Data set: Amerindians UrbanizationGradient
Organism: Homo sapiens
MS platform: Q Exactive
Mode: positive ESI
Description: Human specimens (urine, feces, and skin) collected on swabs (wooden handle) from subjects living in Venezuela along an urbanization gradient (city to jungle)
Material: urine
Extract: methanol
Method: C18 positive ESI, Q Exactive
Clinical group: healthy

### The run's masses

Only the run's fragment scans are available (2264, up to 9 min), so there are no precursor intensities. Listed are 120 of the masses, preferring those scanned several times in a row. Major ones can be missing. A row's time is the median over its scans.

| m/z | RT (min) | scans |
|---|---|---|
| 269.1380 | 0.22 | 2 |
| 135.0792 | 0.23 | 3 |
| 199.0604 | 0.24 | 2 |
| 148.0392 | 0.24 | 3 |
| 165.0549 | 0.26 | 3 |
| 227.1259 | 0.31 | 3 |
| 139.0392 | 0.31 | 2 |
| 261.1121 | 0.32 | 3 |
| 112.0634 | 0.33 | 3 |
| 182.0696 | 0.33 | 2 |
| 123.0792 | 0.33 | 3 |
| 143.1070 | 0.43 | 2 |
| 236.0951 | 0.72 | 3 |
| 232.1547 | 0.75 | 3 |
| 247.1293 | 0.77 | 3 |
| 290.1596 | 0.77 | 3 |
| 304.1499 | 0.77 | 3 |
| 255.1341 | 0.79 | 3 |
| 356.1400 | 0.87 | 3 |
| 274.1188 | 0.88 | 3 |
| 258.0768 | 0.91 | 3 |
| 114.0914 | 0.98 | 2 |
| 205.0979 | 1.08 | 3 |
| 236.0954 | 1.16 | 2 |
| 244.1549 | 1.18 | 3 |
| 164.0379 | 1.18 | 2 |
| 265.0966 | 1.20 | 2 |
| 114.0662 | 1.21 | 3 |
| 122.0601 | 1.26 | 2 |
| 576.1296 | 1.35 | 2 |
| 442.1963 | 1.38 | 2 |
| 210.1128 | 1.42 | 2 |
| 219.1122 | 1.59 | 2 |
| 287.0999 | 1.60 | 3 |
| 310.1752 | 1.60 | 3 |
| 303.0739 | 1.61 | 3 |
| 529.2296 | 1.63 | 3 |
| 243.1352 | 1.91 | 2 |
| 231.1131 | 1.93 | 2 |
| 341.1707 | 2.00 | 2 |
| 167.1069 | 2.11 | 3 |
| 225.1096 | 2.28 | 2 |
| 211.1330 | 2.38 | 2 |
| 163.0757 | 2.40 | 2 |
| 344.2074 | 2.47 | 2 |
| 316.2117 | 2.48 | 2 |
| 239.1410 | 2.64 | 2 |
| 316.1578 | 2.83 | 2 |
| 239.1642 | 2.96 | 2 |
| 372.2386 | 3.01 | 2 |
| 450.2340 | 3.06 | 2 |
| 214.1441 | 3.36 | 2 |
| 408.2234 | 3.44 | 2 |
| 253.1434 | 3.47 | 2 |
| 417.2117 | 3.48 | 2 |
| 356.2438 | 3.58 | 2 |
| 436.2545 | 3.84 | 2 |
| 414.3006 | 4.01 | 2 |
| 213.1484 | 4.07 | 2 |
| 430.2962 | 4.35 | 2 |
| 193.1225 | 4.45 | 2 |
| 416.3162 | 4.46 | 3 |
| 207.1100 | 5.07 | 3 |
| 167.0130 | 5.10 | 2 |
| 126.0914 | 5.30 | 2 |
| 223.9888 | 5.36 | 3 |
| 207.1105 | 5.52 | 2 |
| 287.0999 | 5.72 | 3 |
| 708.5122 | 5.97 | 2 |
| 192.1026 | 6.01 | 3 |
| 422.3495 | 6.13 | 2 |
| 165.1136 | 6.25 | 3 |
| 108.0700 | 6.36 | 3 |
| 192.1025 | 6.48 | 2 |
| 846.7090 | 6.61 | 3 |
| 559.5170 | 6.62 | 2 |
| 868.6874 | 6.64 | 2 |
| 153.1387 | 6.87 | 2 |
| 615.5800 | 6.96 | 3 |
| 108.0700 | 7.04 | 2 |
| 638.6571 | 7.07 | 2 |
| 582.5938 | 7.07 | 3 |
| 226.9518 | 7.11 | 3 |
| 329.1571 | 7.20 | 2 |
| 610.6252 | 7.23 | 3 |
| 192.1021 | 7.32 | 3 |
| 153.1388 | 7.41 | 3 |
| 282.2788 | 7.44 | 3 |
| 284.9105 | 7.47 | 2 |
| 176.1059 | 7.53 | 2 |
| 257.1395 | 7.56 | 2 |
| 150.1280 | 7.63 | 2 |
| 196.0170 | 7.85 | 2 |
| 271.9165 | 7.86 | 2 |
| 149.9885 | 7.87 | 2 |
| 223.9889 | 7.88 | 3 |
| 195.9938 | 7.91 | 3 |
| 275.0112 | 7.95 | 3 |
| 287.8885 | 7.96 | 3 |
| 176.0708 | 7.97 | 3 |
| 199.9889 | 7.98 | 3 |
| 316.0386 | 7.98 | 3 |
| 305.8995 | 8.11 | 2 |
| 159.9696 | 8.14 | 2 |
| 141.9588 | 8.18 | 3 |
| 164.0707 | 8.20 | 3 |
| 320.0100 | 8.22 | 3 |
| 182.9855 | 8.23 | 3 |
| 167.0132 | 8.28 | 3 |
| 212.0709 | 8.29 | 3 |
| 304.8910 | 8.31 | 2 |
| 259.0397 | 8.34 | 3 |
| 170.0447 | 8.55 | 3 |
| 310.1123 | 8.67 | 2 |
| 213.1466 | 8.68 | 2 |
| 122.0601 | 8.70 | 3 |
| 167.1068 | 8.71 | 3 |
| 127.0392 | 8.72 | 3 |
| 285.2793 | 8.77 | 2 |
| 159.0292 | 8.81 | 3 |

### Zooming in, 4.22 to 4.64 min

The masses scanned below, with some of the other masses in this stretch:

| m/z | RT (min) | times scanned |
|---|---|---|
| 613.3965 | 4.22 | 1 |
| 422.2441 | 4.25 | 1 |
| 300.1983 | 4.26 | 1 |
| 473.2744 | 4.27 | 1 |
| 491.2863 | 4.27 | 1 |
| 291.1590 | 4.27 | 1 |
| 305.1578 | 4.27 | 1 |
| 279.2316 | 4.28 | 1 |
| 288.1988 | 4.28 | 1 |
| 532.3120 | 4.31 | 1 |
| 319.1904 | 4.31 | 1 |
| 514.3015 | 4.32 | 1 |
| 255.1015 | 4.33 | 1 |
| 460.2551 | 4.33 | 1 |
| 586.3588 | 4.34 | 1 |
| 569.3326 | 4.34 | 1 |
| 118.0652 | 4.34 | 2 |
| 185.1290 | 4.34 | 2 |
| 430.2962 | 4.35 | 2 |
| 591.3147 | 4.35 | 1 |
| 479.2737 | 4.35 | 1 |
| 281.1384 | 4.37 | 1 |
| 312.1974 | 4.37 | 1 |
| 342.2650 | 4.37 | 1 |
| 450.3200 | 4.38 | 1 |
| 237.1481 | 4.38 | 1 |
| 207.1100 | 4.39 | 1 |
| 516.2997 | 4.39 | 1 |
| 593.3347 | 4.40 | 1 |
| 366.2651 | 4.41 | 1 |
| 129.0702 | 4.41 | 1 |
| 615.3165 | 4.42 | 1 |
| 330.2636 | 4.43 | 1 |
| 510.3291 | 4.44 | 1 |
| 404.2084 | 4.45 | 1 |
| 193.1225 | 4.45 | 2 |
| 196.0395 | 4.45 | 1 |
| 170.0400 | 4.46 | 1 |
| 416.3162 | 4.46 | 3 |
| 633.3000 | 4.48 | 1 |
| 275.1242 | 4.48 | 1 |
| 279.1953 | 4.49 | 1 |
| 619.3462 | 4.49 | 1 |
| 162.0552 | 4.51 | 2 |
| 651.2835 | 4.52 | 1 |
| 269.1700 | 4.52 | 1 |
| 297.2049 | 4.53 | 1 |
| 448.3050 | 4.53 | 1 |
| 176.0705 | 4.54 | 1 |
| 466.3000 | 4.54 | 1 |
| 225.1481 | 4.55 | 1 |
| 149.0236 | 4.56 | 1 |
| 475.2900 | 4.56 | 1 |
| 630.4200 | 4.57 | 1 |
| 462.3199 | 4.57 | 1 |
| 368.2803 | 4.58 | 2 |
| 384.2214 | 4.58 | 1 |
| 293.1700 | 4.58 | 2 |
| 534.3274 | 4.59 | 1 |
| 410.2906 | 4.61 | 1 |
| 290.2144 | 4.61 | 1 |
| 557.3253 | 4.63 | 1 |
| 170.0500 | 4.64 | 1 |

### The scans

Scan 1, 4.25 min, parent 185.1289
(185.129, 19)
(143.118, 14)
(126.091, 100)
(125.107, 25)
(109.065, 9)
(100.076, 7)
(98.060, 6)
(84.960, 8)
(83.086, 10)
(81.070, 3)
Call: Ion C9H17N2O2+, likely [M+H]+ of C9H16N2O2; structure open. Confidence 0.86.
Chance of each structure for C9H16N2O2 [M+H]+:
N-[3-(2-oxopyrrolidin-1-yl)propyl]acetamide, CC(=O)NCCCN1CCCC1=O (0.42)
none of these (0.58)
Peaks:
185.129 C9H17N2O2+ precursor
143.118 C7H15N2O+ (loss of C2H2O)
126.091 C7H12NO+ (loss of C2H5NO)
125.107 C7H13N2+ (loss of C2H4O2)
109.065 C7H9O+ (loss of C2H8N2O)
100.076 C5H10NO+ (loss of C4H7NO)
98.060 C5H8NO+ (loss of C4H9NO)
83.086 C6H11+

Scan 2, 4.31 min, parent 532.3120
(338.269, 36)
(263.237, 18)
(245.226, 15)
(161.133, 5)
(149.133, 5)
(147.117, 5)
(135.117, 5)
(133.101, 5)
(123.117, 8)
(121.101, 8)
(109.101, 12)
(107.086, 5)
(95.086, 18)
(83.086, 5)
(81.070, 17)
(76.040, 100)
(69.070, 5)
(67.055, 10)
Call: By mass alone: 161.133 C12H17+, 133.101 C10H13+, 123.117 C9H15+, 121.101 C9H13+, 109.101 C8H13+, 95.086 C7H11+, 83.086 C6H11+, 81.070 C6H9+, 76.040 C2H6NO2+, 67.055 C5H7+. Candidate ion formulas, none certain: C26H46NO10+ 0.41.

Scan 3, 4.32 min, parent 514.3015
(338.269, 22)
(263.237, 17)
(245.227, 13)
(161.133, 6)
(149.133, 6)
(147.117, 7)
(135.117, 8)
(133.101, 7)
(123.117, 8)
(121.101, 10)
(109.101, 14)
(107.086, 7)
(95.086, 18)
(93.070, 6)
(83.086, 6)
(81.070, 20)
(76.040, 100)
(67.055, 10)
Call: Best ion formula, uncertain: C26H44NO9+. Confidence 0.70.
Peaks:
338.269 C20H36NO3+
263.237 C18H31O+
245.227 C18H29+
161.133 C12H17+
149.133 C11H17+
147.117 C11H15+
135.117 C10H15+
133.101 C10H13+
123.117 C9H15+
121.101 C9H13+
109.101 C8H13+
107.086 C8H11+
95.086 C7H11+
93.070 C7H9+
83.086 C6H11+
81.070 C6H9+
76.040 C2H6NO2+
67.055 C5H7+

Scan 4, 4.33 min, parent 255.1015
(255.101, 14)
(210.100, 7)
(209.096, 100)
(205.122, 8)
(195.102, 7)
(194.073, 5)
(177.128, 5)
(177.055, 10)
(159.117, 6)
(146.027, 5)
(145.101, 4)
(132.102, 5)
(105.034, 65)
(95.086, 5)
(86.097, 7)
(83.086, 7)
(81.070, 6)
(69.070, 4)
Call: Likely Ketoprofen, CC(C(=O)O)c1cccc(C(=O)c2ccccc2)c1 (C16H14O3, [M+H]+). Confidence 0.71. Class: Benzene and substituted derivatives.
Chance of each structure for C16H14O3 [M+H]+:
Ketoprofen, CC(C(=O)O)c1cccc(C(=O)c2ccccc2)c1 (0.71)
none of these (0.29)
Peaks:
255.101 C16H15O3+ precursor
209.096 C15H13O+ (loss of CH2O2)
177.055 C10H9O3+ from *C(=O)c1cccc(C(C)C(=O)O)c1
105.034 C7H5O+ benzoyl
81.070 C6H9+
69.070 C5H9+

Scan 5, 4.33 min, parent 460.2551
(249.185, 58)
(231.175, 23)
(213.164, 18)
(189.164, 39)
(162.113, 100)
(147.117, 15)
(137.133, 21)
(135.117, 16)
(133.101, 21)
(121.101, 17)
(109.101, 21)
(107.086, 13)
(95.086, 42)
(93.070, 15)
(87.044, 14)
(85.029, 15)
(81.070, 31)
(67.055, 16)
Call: The ion is C22H38NO9+. This scan alone may not settle the call. Confidence 0.95.
Peaks:
249.185 C16H25O2+
231.175 C16H23O+
213.164 C16H21+
189.164 C14H21+
162.113 C7H16NO3+
147.117 C11H15+
137.133 C10H17+
135.117 C10H15+
133.101 C10H13+
121.101 C9H13+
109.101 C8H13+
107.086 C8H11+
95.086 C7H11+
93.070 C7H9+
87.044 C4H7O2+
85.029 C4H5O2+
81.070 C6H9+
67.055 C5H7+

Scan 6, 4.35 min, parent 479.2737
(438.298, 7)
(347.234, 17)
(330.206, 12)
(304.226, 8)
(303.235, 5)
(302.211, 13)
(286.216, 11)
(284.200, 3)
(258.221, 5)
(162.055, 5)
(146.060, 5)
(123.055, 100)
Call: Best ion formula, uncertain: C25H39N2O7+. Confidence 0.59.
Peaks:
347.234 C20H31N2O3+
330.206 C20H28NO3+
304.226 C19H30NO2+
302.211 C19H28NO2+
286.216 C19H28NO+
258.221 C18H28N+
162.055 C9H8NO2+
146.060 C9H8NO+
123.055 C6H7N2O+

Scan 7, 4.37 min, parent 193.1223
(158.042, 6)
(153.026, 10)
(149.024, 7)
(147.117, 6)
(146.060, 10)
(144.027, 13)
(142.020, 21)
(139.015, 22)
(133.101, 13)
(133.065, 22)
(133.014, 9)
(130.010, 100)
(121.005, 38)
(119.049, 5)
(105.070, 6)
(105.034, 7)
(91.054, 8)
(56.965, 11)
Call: The ion is C12H17O2+. Much of the strong signal is not assigned to this ion.

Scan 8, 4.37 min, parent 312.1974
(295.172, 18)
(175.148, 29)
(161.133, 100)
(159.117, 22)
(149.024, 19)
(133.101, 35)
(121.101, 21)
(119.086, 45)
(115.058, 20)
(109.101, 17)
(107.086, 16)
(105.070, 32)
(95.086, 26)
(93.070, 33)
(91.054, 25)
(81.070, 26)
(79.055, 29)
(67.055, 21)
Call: Best ion formula, uncertain: C17H30NO2S+. Confidence 0.60.
Peaks:
295.172 C17H27O2S+ (loss of NH3)
175.148 C13H19+
161.133 C12H17+
159.117 C12H15+
133.101 C10H13+
121.101 C9H13+
119.086 C9H11+
115.058 C6H11S+
109.101 C8H13+
107.086 C8H11+
105.070 C8H9+
95.086 C7H11+
93.070 C7H9+
91.054 C7H7+
81.070 C6H9+
79.055 C6H7+
67.055 C5H7+

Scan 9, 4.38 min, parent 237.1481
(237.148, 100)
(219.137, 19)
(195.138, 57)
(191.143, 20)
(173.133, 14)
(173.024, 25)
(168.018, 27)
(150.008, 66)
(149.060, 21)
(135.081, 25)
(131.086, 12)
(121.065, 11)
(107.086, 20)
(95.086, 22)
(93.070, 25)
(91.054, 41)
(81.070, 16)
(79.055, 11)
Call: The ion is C14H21O3+. Confidence 1.00.
Peaks:
237.148 C14H21O3+ precursor
219.137 C14H19O2+ (loss of H2O)
195.138 C12H19O2+ (loss of C2H2O)
191.143 C13H19O+ (loss of CH2O2)
173.133 C13H17+ (loss of CH2O2 + H2O)
149.060 C9H9O2+ (loss of C5H12O)
135.081 C9H11O+
131.086 C10H11+
121.065 C8H9O+
107.086 C8H11+
95.086 C7H11+
93.070 C7H9+
91.054 C7H7+
81.070 C6H9+
79.055 C6H7+

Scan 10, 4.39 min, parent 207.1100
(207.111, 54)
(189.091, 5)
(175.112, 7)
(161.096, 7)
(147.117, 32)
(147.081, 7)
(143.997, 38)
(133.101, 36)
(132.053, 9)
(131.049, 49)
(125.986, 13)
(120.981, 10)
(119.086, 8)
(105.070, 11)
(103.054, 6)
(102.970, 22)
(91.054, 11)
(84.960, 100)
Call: Best ion formula, uncertain: C9H16N2NaO2+. Another ion of the same compound would help confirm this. Much of the strong signal is not assigned to this ion.

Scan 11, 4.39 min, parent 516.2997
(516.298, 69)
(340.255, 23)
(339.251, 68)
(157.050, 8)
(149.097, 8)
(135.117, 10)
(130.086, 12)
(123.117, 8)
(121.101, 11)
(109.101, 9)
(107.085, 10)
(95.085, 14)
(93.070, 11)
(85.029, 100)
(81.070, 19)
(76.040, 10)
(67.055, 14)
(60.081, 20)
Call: By mass alone: 135.117 C10H15+, 123.117 C9H15+, 121.101 C9H13+, 109.101 C8H13+, 107.085 C8H11+, 95.085 C7H11+, 93.070 C7H9+, 85.029 C4H5O2+, 81.070 C6H9+, 76.040 C2H6NO2+, 67.055 C5H7+, 60.081 C3H10N+. Often a marker: 85.029 (the acylcarnitine marker); isomers are possible.

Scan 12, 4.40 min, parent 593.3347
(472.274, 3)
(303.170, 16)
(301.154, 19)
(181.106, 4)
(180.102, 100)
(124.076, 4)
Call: [M+H]+ of C33H44N4O6; best candidate, uncertain: Urobilinogen, CCC1=C(C)C(Cc2[nH]c(Cc3[nH]c(CC4NC(=O)C(C)=C4CC)c(C)c3CCC(=O)O)c(CCC(=O)O)c2C)NC1=O. Confidence 0.62. Class: Tetrapyrroles and derivatives.
Chance of each structure for C33H44N4O6 [M+H]+:
Urobilinogen, CCC1=C(C)C(Cc2[nH]c(Cc3[nH]c(CC4NC(=O)C(C)=C4CC)c(C)c3CCC(=O)O)c(CCC(=O)O)c2C)NC1=O (0.62)
CCC1=C(C)C(Cc2[nH]c(Cc3[nH]c(CC4NC(=O)C(CC)=C4C)c(C)c3CCC(=O)O)c(CCC(=O)O)c2C)NC1=O (0.06)
none of these (0.32)
Peaks:
303.170 C17H23N2O3+
301.154 C17H21N2O3+
180.102 C10H14NO2+

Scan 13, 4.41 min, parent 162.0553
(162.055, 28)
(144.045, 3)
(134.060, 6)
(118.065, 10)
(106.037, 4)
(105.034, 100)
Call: The ion is C9H8NO2+. Confidence 0.99.
Peaks:
162.055 C9H8NO2+ precursor
134.060 C8H8NO+ (loss of CO)
118.065 C8H8N+ (loss of CO2)
105.034 C7H5O+ (loss of C2H3NO)

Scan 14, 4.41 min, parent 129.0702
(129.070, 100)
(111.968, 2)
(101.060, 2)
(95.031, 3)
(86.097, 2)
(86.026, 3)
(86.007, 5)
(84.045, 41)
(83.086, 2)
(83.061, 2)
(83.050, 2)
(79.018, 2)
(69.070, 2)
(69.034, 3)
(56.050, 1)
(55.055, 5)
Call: Best ion formula, uncertain: C10H9+.

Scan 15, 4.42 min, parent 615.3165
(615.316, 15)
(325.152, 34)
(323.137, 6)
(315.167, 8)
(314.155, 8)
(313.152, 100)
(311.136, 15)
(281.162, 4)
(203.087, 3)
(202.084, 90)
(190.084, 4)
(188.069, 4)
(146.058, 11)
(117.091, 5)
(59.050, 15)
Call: Appears at about the same time as scan 12, and the two masses fit one molecule, C33H44N4O6, as [M+H]+ there and [M+Na]+ here. [M+Na]+ of C33H44N4O6; best candidate, uncertain: Urobilinogen, CCC1=C(C)C(Cc2[nH]c(Cc3[nH]c(CC4NC(=O)C(C)=C4CC)c(C)c3CCC(=O)O)c(CCC(=O)O)c2C)NC1=O. Confidence 0.55.
Chance of each structure for C33H44N4O6 [M+Na]+:
Urobilinogen, CCC1=C(C)C(Cc2[nH]c(Cc3[nH]c(CC4NC(=O)C(C)=C4CC)c(C)c3CCC(=O)O)c(CCC(=O)O)c2C)NC1=O (0.55)
CCC1=C(C)C(Cc2[nH]c(Cc3[nH]c(CC4NC(=O)C(CC)=C4C)c(C)c3CCC(=O)O)c(CCC(=O)O)c2C)NC1=O (0.16)
none of these (0.29)
Peaks:
615.316 C33H44N4NaO6+ precursor
188.069 C9H11NNaO2+
146.058 C7H9NNaO+
117.091 C6H13O2+
59.050 C3H7O+

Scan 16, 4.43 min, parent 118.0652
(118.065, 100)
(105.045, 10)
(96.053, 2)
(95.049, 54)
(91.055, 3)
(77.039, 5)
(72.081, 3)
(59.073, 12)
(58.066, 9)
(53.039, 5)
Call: The ion is C8H8N+.

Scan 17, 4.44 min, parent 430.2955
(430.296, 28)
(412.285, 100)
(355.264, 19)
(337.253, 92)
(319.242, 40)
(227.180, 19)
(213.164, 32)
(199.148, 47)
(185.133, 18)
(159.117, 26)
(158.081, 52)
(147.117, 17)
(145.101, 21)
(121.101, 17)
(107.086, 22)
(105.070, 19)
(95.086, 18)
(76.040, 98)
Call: Likely glycohyocholic acid, CC(CCC(=O)NCC(=O)O)C1CCC2C3C(O)C(O)C4CC(O)CCC4(C)C3CCC12C (C26H43NO6, [M+H-2H2O]+). Confidence 0.86. Class: Steroids and steroid derivatives.
Chance of each structure for C26H43NO6 [M+H-2H2O]+:
glycohyocholic acid, CC(CCC(=O)NCC(=O)O)C1CCC2C3C(O)C(O)C4CC(O)CCC4(C)C3CCC12C (0.86)
none of these (0.14)
Peaks:
430.296 C26H40NO4+ precursor
412.285 C26H38NO3+ (loss of H2O)
355.264 C24H35O2+ (loss of C2H5NO2)
337.253 C24H33O+ (loss of C2H7NO3)
319.242 C24H31+
227.180 C17H23+
213.164 C16H21+
199.148 C15H19+
185.133 C14H17+
159.117 C12H15+
158.081 C7H12NO3+ from *C(C)CCC(=O)NCC(=O)O
147.117 C11H15+
145.101 C11H13+
121.101 C9H13+
107.086 C8H11+
105.070 C8H9+
95.086 C7H11+
76.040 C2H6NO2+

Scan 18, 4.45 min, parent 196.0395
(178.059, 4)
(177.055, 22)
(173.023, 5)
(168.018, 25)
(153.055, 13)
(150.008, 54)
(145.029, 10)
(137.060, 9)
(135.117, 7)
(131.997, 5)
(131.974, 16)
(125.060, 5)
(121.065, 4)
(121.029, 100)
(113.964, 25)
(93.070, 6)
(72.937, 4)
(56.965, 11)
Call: Probably not a sample metabolite as such: calcium adduct ion, CaC6H10N3O2+. Confidence 0.67.

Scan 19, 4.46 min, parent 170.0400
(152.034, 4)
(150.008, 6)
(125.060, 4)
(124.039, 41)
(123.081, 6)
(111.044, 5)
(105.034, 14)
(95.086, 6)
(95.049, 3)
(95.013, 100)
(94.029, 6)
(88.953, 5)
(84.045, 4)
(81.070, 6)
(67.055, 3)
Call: By mass alone: 95.013 C5H3O2+.

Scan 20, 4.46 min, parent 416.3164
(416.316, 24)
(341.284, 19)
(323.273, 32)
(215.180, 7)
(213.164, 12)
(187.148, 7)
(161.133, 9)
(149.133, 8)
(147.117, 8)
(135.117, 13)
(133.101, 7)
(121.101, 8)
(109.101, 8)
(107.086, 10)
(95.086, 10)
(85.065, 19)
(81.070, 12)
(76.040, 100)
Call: The ion is C26H42NO3+. Confidence 1.00. Class: Steroids and steroid derivatives.
Peaks:
416.316 C26H42NO3+ precursor
341.284 C24H37O+ (loss of C2H5NO2)
323.273 C24H35+ (loss of C2H7NO3)
215.180 C16H23+
213.164 C16H21+
187.148 C14H19+
161.133 C12H17+
149.133 C11H17+
147.117 C11H15+
135.117 C10H15+
133.101 C10H13+
121.101 C9H13+
109.101 C8H13+
107.086 C8H11+
95.086 C7H11+
85.065 C5H9O+
81.070 C6H9+
76.040 C2H6NO2+

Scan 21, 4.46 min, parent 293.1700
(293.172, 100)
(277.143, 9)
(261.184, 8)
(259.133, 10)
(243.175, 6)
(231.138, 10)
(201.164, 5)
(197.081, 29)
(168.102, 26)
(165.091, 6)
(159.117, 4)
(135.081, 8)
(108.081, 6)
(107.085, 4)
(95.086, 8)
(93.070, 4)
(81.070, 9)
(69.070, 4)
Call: By mass alone: 159.117 C12H15+, 108.081 C7H10N+, 107.085 C8H11+, 95.086 C7H11+, 93.070 C7H9+, 81.070 C6H9+, 69.070 C5H9+.

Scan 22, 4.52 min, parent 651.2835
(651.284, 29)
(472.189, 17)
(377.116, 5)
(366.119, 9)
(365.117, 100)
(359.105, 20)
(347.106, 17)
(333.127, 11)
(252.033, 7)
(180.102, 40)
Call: Candidate ion formulas, none certain: C40H40N2NaO5+ 0.20.

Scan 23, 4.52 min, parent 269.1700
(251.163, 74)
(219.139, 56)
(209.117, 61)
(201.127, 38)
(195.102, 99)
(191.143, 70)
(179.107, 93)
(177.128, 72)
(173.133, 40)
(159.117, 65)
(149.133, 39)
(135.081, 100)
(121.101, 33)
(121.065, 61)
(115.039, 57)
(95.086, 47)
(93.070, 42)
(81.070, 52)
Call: By mass alone: 149.133 C11H17+, 121.101 C9H13+, 95.086 C7H11+, 93.070 C7H9+, 81.070 C6H9+.

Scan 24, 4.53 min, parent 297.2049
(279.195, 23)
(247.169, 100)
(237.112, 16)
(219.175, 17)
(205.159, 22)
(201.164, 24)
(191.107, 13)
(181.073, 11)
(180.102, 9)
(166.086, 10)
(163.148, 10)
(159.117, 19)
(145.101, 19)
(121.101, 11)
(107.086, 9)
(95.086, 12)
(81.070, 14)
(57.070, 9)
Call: Ion C17H29O4+, likely [M+H]+ of C17H28O4; structure open. Confidence 0.89.
Peaks:
279.195 C17H27O3+ (loss of H2O)
247.169 C16H23O2+
219.175 C15H23O+ (loss of C2H6O3)
205.159 C14H21O+ (loss of C3H8O3)
201.164 C15H21+
163.148 C12H19+
159.117 C12H15+
145.101 C11H13+
121.101 C9H13+
107.086 C8H11+
95.086 C7H11+
81.070 C6H9+
57.070 C4H9+

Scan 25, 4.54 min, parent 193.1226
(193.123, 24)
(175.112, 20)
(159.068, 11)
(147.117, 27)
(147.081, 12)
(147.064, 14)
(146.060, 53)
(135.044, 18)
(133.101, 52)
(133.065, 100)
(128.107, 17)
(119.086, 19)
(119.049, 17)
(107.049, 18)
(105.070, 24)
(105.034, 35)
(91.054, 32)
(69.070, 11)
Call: The ion is C12H17O2+. Confidence 1.00.
Chance of each structure:
Jasmonic acid, CCC=CCC1C(=O)CCC1CC(=O)O as [M+H-H2O]+ (0.27)
CC1(C)C2CC=C(C=CC(=O)O)C1C2 as [M+H]+ (0.08)
none of these (0.65)
Peaks:
193.123 C12H17O2+ precursor
175.112 C12H15O+ (loss of H2O)
147.117 C11H15+ (loss of CH2O2)
147.081 C10H11O+ (loss of C2H6O)
135.044 C8H7O2+ (loss of C4H10)
133.101 C10H13+ (loss of C2H4O2)
133.065 C9H9O+ (loss of C3H8O)
119.086 C9H11+ (loss of C3H6O2)
119.049 C8H7O+ (loss of C4H10O)
107.049 C7H7O+ (loss of C5H10O)
105.070 C8H9+ (loss of C4H8O2)
105.034 C7H5O+ (loss of C5H12O)
91.054 C7H7+
69.070 C5H9+

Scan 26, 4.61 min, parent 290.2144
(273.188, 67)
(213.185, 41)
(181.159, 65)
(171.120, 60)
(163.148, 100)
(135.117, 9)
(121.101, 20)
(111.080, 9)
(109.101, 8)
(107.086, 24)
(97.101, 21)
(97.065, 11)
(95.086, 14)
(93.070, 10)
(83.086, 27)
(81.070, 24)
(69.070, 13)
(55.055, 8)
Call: Best ion formula, uncertain: C15H32NO2S+. Confidence 0.69.
Peaks:
273.188 C15H29O2S+ (loss of NH3)
213.185 C13H25O2+ (loss of C2H7NS)
181.159 C12H21O+
171.120 C10H19S+
163.148 C12H19+
135.117 C10H15+
121.101 C9H13+
111.080 C7H11O+
109.101 C8H13+
107.086 C8H11+
97.101 C7H13+
97.065 C6H9O+
95.086 C7H11+
93.070 C7H9+
83.086 C6H11+
81.070 C6H9+
69.070 C5H9+
55.055 C4H7+

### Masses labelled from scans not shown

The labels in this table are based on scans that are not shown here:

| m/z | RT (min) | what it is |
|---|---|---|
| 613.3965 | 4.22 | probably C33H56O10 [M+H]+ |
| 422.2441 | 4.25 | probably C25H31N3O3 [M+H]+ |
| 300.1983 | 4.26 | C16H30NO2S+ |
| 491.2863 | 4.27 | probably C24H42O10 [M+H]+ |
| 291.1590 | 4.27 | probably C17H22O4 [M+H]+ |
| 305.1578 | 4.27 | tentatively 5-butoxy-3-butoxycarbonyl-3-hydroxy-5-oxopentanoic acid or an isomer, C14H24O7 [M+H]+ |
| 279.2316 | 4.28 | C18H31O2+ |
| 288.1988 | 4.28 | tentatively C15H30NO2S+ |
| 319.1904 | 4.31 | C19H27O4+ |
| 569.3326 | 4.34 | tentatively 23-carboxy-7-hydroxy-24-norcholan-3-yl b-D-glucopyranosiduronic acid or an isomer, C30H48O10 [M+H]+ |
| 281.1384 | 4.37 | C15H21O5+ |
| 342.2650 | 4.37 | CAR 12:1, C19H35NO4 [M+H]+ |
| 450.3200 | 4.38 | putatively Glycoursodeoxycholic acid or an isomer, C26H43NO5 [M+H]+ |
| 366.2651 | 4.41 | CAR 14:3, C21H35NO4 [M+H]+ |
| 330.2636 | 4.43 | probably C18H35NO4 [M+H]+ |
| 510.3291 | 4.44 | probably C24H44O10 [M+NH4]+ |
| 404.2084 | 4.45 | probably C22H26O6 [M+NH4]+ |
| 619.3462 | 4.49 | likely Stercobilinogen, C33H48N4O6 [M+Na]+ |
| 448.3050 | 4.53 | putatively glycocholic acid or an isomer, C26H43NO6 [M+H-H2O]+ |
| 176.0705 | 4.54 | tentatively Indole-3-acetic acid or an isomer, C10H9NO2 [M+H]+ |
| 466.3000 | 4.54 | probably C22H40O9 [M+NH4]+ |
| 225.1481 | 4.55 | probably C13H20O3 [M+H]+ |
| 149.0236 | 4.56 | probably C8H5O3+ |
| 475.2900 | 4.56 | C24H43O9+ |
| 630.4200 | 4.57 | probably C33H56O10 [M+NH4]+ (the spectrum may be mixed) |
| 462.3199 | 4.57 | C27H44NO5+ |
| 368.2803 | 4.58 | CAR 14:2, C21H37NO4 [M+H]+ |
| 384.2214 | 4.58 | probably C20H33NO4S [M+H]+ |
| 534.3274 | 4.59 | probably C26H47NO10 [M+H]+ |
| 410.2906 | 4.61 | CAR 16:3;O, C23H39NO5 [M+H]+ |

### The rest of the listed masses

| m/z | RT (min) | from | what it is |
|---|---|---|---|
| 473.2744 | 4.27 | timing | probably [M+H-H2O]+ of the molecule that gives 491.2863 (C24H42O10) |
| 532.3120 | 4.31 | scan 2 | unknown |
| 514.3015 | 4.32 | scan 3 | tentatively C26H44NO9+ |
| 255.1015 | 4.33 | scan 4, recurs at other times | likely Ketoprofen, C16H14O3 [M+H]+ (perhaps background, or a peak's tail) |
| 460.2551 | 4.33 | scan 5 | probably C22H38NO9+ |
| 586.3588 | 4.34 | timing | probably [M+NH4]+ of the molecule that gives 569.3326 (C30H48O10) |
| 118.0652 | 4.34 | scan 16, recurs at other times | probably C8H8N+ (perhaps background, or a peak's tail) |
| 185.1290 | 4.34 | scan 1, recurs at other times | probably C9H16N2O2 [M+H]+ (perhaps background, or a peak's tail) |
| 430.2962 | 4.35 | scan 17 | likely glycohyocholic acid, C26H43NO6 [M+H-2H2O]+ |
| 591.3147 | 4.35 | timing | probably [M+Na]+ of the molecule that gives 569.3326 (C30H48O10) |
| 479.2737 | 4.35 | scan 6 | tentatively C25H39N2O7+ |
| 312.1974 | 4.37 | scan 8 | tentatively C17H30NO2S+ |
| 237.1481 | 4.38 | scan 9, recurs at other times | C14H21O3+ (perhaps background, or a peak's tail) |
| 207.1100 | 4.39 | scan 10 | tentatively C9H16N2NaO2+ (the spectrum may be mixed) |
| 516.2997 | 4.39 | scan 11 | unknown |
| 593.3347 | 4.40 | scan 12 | tentatively Urobilinogen, C33H44N4O6 [M+H]+ |
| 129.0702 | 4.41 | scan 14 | tentatively C10H9+ |
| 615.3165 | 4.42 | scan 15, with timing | probably [M+Na]+ of the molecule that gives 593.3347 (tentatively Urobilinogen) |
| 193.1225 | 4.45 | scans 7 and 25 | probably C12H17O2+ (the spectrum may be mixed) |
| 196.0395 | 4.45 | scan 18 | probably a calcium adduct ion |
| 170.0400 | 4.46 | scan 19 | unknown |
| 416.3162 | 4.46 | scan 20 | C26H42NO3+ |
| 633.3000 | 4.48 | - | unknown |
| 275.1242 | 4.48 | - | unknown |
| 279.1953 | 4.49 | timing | probably [M+H-H2O]+ of the molecule that gives 297.2049 (C17H28O4) |
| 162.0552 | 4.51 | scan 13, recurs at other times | C9H8NO2+ (perhaps background, or a peak's tail) |
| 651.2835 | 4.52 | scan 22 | unknown |
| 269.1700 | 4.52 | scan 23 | unknown |
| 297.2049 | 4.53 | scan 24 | probably C17H28O4 [M+H]+ |
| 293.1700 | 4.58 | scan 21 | unknown |
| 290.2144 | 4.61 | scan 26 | tentatively C15H32NO2S+ |
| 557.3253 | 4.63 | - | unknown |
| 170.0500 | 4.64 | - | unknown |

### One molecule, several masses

- At 4.27 min, 2 masses probably come from one molecule, C24H42O10: 491.2863 [M+H]+ and 473.2744 [M+H-H2O]+.
- At 4.34 min, 3 masses probably come from one molecule, tentatively 23-carboxy-7-hydroxy-24-norcholan-3-yl b-D-glucopyranosiduronic acid or an isomer (C30H48O10): 569.3326 [M+H]+, 591.3147 [M+Na]+ and 586.3588 [M+NH4]+.
- At 4.40 min, 2 masses probably come from one molecule, tentatively Urobilinogen (C33H44N4O6): 593.3347 [M+H]+ and 615.3165 [M+Na]+.
- At 4.53 min, 2 masses probably come from one molecule, C17H28O4: 297.2049 [M+H]+ and 279.1953 [M+H-H2O]+.